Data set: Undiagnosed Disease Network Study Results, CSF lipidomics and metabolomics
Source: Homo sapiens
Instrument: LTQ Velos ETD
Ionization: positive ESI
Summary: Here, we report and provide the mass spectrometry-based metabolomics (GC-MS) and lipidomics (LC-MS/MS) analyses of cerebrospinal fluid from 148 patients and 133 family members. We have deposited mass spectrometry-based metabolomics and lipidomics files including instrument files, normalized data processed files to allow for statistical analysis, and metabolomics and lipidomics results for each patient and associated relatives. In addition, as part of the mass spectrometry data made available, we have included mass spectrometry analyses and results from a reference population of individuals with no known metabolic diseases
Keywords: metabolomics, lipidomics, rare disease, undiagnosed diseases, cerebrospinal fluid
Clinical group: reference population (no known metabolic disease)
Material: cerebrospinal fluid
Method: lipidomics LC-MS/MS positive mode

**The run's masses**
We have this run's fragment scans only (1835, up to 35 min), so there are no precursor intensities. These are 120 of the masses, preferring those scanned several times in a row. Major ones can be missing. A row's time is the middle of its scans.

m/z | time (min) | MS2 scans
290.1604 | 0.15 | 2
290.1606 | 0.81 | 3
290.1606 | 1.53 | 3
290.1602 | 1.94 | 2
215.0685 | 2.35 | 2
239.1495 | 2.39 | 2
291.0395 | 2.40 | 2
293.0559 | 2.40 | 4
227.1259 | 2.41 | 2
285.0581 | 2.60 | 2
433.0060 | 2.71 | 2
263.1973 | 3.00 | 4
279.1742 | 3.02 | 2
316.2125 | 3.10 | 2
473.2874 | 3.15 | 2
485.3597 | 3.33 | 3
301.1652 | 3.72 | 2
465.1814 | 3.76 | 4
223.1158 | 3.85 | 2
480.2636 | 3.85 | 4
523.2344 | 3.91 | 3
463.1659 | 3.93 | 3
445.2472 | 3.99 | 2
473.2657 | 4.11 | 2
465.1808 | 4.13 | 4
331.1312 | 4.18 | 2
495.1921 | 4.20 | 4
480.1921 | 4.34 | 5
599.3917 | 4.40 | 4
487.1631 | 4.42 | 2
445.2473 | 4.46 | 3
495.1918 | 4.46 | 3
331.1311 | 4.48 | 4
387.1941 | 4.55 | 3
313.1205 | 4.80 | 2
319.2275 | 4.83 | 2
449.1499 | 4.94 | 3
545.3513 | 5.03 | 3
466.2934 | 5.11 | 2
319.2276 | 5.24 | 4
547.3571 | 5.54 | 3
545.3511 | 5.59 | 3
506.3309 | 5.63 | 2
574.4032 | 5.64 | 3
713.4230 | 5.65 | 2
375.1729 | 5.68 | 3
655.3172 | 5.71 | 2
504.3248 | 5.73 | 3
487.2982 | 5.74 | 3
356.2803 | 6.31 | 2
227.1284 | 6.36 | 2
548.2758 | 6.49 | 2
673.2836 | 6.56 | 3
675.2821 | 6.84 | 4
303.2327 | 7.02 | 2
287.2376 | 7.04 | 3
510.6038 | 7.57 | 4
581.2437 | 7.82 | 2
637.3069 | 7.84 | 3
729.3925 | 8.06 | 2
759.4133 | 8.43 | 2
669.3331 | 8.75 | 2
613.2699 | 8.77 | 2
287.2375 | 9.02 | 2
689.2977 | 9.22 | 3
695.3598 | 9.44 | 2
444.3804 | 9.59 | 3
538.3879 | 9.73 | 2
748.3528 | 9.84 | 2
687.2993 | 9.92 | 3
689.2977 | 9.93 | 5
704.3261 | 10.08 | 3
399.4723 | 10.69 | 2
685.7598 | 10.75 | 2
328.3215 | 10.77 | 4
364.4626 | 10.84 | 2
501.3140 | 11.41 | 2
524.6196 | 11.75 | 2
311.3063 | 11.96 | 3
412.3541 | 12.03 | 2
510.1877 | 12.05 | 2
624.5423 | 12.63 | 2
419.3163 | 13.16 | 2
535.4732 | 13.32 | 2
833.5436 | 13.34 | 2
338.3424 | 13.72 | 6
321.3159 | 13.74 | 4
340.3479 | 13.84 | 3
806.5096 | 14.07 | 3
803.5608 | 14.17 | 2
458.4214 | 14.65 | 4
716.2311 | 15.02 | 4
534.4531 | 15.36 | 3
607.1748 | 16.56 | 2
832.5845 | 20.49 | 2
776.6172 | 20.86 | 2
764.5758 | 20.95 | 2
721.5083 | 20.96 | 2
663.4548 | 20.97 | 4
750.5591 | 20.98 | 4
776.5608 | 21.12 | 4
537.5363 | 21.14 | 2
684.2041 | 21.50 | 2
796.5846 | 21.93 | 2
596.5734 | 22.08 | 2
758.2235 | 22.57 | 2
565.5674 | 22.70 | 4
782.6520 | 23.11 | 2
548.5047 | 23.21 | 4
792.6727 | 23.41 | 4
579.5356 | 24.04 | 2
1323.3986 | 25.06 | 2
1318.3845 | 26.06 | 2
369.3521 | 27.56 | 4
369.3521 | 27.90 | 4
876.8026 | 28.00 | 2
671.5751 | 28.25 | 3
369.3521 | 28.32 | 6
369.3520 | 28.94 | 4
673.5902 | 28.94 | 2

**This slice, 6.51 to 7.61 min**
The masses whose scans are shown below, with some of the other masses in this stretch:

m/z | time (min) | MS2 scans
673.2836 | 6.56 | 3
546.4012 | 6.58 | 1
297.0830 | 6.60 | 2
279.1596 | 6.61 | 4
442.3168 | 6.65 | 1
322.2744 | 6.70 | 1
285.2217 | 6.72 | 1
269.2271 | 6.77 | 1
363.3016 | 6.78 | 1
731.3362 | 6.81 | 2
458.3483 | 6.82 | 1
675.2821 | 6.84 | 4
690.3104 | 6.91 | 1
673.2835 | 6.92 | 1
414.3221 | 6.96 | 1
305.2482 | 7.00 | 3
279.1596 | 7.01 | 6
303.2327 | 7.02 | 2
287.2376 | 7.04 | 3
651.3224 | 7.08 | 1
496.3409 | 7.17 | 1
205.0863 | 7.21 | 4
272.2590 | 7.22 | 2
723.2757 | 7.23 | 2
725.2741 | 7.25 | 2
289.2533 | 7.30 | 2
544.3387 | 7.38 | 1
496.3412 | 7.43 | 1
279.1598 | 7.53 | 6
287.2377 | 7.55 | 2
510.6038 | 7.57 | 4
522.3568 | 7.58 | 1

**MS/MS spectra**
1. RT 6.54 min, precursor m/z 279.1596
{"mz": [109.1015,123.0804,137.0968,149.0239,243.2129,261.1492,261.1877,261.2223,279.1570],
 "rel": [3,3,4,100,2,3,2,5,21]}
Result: Tentatively Dibutyl phthalate, CCCCOC(=O)c1ccccc1C(=O)OCCCC or a related isomer (C16H22O4, [M+H]+). Likely class: Benzene and substituted derivatives.
Annotated peaks:
279.1570 C16H23O4+ (precursor)
149.0239 C8H5O3+ (C8H18O lost)

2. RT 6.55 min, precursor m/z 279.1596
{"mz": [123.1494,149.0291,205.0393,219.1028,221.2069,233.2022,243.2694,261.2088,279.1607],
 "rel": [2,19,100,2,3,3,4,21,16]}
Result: The ion is C16H23O4+. This scan alone may not settle the call. Some main peaks are unassigned, so the spectrum may be mixed.

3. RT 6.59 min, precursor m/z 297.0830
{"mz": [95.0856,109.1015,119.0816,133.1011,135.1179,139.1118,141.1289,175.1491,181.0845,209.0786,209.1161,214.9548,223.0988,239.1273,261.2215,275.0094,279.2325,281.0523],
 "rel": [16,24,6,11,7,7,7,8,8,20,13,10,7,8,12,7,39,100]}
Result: Likely siloxane background ion.

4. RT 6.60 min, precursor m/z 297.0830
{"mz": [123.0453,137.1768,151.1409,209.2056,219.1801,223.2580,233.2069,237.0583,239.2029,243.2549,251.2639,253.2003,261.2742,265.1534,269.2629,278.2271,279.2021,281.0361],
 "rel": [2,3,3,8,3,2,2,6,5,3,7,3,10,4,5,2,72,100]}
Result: Likely siloxane background ion. This scan alone may not settle the call.

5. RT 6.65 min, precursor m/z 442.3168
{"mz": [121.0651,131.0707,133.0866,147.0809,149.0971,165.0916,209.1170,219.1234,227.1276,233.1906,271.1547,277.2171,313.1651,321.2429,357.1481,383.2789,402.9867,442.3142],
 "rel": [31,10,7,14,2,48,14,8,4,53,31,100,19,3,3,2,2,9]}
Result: Likely formula C24H40O6 ([M+NH4]+, ion C24H44NO6+). Likely class: Benzene and substituted derivatives.
Annotated peaks:
442.3142 C24H44NO6+ (precursor)
313.1651 C16H25O6+ (C8H19N lost)
277.2171 C18H29O2+ (C6H15NO4 lost)
271.1547 C14H23O5+ (C10H21NO lost)
233.1906 C16H25O+
227.1276 C12H19O4+
219.1234 C10H19O5+
209.1170 C12H17O3+
165.0916 C10H13O2+
147.0809 C10H11O+
131.0707 C6H11O3+
121.0651 C8H9O+

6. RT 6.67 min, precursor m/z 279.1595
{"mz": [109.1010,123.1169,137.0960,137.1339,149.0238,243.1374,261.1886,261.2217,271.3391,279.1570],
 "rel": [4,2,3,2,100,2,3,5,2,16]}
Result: Tentatively Dibutyl phthalate, CCCCOC(=O)c1ccccc1C(=O)OCCCC or a related isomer (C16H22O4, [M+H]+).
Annotated peaks:
279.1570 C16H23O4+ (precursor)
149.0238 C8H5O3+ (C8H18O lost)

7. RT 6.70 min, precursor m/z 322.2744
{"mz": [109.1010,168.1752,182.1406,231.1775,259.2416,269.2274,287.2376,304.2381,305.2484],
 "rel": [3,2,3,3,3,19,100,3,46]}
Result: The ion is C20H36NO2+.
Annotated peaks:
305.2484 C20H33O2+ (NH3 lost)
287.2376 C20H31O+ (H2O + NH3 lost)
269.2274 C20H29+ (2 H2O + NH3 lost)

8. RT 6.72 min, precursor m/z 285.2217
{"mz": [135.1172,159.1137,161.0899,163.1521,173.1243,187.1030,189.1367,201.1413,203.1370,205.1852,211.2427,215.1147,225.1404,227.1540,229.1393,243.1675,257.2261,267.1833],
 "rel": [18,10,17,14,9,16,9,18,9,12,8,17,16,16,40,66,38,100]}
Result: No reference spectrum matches. Formula: undetermined. Neutral losses: CO to 257.2261. Fragments with one fitting formula: 135.1172 C10H15+.

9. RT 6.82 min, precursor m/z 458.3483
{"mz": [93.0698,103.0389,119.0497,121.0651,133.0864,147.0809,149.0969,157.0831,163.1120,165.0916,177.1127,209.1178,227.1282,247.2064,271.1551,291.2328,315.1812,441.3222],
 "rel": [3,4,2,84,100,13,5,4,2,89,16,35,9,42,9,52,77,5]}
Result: Tentatively CCCCCCC(C)(C)c1ccc(OCCOCCOCCOCCOCCO)cc1 or a related isomer (C25H44O6, [M+NH4]+). This scan alone may not settle the call.
Annotated peaks:
441.3222 C25H45O6+ (NH3 lost)
315.1812 C16H27O6+ (C9H21N lost)
271.1551 C14H23O5+ (C11H25NO lost)
247.2064 C17H27O+
227.1282 C12H19O4+
209.1178 C12H17O3+
165.0916 C10H13O2+
149.0969 C10H13O+
147.0809 C10H11O+
121.0651 C8H9O+
103.0389 C4H7O3+
Candidates for C25H44O6 [M+NH4]+, with the chance of each:
CCCCCCC(C)(C)c1ccc(OCCOCCOCCOCCOCCO)cc1 (0.39)
CCCCCCCCCc1ccc(OCCOCCOCCOCCOCCO)cc1 (0.10)
CCCCCC(C)(CC)c1ccc(OCCOCCOCCOCCOCCO)cc1 (0.04)
CCC(C)CCC(CC)c1ccc(OCCOCCOCCOCCOCCO)cc1 (0.04)
something else (0.43)

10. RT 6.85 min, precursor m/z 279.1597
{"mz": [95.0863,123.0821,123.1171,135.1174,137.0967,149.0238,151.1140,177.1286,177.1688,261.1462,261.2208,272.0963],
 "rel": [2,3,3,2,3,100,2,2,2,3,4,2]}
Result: Tentatively Dibutyl phthalate, CCCCOC(=O)c1ccccc1C(=O)OCCCC or a related isomer (C16H22O4, [M+H]+). Likely class: Benzene and substituted derivatives.
Annotated peaks:
149.0238 C8H5O3+ (C8H18O lost)

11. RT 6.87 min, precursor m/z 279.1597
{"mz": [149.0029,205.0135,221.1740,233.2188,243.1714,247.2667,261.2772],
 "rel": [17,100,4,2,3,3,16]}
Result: The ion is C16H23O4+. This scan alone may not settle the call. Some main peaks are unassigned, so the spectrum may be mixed.

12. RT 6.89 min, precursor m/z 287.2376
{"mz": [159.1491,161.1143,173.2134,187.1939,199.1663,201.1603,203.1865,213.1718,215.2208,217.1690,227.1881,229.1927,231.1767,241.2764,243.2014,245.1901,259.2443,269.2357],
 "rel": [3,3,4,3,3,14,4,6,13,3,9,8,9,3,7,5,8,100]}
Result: Ion formula probably C20H31O+. Another ion of the same compound would help confirm this. Some main peaks are unassigned, so the spectrum may be mixed.

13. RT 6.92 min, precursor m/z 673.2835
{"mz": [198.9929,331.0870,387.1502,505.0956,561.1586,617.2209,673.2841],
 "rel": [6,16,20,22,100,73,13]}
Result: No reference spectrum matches. Formula candidates: C35H45O13+ 0.28. Neutral losses: C4H8 to 617.2209.

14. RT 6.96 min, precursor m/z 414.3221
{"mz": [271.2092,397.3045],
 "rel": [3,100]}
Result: Ion formula probably C23H44NO5+. This scan alone may not settle the call. Some main peaks are unassigned, so the spectrum may be mixed.

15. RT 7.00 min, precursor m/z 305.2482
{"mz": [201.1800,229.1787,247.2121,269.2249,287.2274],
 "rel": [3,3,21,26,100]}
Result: The ion is C20H33O2+. This scan alone may not settle the call. Some main peaks are unassigned, so the spectrum may be mixed.

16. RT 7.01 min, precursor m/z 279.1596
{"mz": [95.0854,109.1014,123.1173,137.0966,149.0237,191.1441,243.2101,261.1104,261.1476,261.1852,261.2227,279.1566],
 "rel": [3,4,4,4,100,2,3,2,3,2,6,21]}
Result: Tentatively Dibutyl phthalate, CCCCOC(=O)c1ccccc1C(=O)OCCCC or a related isomer (C16H22O4, [M+H]+).
Annotated peaks:
279.1566 C16H23O4+ (precursor)
149.0237 C8H5O3+ (C8H18O lost)
123.1173 C9H15+ (C7H8O4 lost)
109.1014 C8H13+ (C8H10O4 lost)

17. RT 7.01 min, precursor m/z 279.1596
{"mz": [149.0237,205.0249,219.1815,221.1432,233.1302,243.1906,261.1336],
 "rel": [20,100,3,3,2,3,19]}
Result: The ion is C16H23O4+. This scan alone may not settle the call. Some main peaks are unassigned, so the spectrum may be mixed.

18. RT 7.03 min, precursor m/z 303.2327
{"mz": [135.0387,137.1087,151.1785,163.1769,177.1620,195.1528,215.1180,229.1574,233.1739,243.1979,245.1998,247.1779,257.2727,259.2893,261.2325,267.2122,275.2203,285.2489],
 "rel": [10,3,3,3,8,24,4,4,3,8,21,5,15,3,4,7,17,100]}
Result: The ion is C20H31O2+. This scan alone may not settle the call. Some main peaks are unassigned, so the spectrum may be mixed.

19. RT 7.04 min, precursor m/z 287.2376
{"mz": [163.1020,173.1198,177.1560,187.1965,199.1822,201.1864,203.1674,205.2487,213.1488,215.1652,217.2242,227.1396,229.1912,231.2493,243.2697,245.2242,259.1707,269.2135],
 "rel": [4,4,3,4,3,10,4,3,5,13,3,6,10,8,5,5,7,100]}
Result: Ion formula probably C20H31O+. Another ion of the same compound would help confirm this. Some main peaks are unassigned, so the spectrum may be mixed.

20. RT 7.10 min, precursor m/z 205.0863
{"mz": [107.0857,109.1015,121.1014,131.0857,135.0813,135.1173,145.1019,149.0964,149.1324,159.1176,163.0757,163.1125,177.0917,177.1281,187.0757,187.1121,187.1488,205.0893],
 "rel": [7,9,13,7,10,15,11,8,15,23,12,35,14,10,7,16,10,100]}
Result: Ion formula probably C12H13O3+. This scan alone may not settle the call.

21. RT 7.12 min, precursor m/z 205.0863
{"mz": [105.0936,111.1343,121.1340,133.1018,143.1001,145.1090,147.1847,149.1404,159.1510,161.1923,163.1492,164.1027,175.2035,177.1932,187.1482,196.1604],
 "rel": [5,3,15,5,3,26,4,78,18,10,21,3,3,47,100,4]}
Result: Ion formula probably C12H13O3+. This scan alone may not settle the call. Some main peaks are unassigned, so the spectrum may be mixed.

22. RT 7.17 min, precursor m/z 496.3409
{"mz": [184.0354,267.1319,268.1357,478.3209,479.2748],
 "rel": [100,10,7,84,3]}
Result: The ion is C24H51NO7P+. This scan alone may not settle the call.
Annotated peaks:
184.0354 C4H11NO5P+

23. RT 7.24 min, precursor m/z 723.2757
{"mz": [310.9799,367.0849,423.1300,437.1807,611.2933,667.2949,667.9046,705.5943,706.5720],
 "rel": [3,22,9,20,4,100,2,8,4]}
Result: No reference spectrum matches. Formula candidates: C40H44NaO11+ 0.21.

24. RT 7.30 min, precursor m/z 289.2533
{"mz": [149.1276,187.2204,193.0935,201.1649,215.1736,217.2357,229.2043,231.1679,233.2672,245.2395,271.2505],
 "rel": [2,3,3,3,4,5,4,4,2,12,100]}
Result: The ion is C20H33O+. This scan alone may not settle the call. Some main peaks are unassigned, so the spectrum may be mixed.

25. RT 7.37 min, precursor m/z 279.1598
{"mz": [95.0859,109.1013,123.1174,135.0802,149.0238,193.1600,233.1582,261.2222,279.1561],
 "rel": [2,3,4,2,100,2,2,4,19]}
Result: Tentatively Dibutyl phthalate, CCCCOC(=O)c1ccccc1C(=O)OCCCC or a related isomer (C16H22O4, [M+H]+).
Annotated peaks:
279.1561 C16H23O4+ (precursor)
149.0238 C8H5O3+ (C8H18O lost)

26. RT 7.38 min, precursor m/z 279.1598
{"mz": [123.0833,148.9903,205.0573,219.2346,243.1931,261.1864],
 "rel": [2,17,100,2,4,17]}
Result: The ion is C16H23O4+. This scan alone may not settle the call. Some main peaks are unassigned, so the spectrum may be mixed.

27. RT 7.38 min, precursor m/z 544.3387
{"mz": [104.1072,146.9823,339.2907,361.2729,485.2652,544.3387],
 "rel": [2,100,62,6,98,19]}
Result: Likely formula C26H52NO7P ([M+Na]+, ion C26H52NNaO7P+).
Annotated peaks:
544.3387 C26H52NNaO7P+ (precursor)
485.2652 C23H43NaO7P+ (C3H9N lost)
146.9823 C2H5NaO4P+

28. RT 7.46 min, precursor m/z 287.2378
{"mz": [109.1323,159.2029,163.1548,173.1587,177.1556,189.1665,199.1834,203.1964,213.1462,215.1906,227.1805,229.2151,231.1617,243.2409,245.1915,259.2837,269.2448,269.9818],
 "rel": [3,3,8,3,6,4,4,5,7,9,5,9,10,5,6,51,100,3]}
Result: The ion is C20H31O+. This scan alone may not settle the call. Some main peaks are unassigned, so the spectrum may be mixed.

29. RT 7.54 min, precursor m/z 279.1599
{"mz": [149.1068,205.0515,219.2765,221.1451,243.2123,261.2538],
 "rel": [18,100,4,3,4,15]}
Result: The ion is C16H23O4+. This scan alone may not settle the call. Some main peaks are unassigned, so the spectrum may be mixed.

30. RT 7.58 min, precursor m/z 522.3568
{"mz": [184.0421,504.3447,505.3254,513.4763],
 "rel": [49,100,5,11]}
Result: Ion formula probably C26H53NO7P+. This scan alone may not settle the call.
Annotated peaks:
505.3254 C26H50O7P+ (NH3 lost)
504.3447 C26H51NO6P+ (H2O lost)

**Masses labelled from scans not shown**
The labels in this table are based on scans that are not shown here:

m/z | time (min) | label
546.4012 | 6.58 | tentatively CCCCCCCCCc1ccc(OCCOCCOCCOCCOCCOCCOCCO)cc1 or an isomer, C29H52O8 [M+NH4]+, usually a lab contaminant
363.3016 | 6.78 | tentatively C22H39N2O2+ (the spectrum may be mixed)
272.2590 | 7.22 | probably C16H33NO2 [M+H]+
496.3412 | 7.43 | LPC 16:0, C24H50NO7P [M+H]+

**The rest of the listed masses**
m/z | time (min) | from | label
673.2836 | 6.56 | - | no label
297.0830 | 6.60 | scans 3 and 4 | probably a siloxane background ion
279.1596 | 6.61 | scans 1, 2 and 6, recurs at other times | tentatively Dibutyl phthalate or an isomer, C16H22O4 [M+H]+, usually a lab contaminant (perhaps background, or a peak's tail)
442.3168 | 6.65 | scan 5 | probably C24H40O6 [M+NH4]+
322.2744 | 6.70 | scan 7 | C20H36NO2+
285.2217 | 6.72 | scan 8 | no label
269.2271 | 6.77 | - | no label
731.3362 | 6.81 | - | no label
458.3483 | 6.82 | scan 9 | tentatively CCCCCCC(C)(C)c1ccc(OCCOCCOCCOCCOCCO)cc1 or an isomer, C25H44O6 [M+NH4]+, usually a lab contaminant
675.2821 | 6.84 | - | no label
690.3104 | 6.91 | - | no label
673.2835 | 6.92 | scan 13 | no label
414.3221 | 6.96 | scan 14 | tentatively C23H44NO5+ (the spectrum may be mixed)
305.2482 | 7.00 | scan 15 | probably C20H33O2+ (the spectrum may be mixed)
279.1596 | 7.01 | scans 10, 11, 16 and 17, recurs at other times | tentatively Dibutyl phthalate or an isomer, C16H22O4 [M+H]+, usually a lab contaminant (perhaps background, or a peak's tail)
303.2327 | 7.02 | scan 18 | probably C20H31O2+ (the spectrum may be mixed)
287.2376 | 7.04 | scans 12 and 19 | tentatively C20H31O+ (the spectrum may be mixed)
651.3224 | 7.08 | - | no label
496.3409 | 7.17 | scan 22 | probably C24H51NO7P+
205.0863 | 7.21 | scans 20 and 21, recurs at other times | tentatively C12H13O3+ (perhaps background, or a peak's tail)
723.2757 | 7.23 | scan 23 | no label
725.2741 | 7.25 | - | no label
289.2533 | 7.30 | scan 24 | probably C20H33O+ (the spectrum may be mixed)
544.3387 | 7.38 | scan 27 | probably C26H52NO7P [M+Na]+
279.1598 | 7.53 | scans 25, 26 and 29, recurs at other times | tentatively Dibutyl phthalate or an isomer, C16H22O4 [M+H]+, usually a lab contaminant (perhaps background, or a peak's tail)
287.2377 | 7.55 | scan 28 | probably C20H31O+ (the spectrum may be mixed)
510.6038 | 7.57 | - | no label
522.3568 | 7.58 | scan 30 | tentatively C26H53NO7P+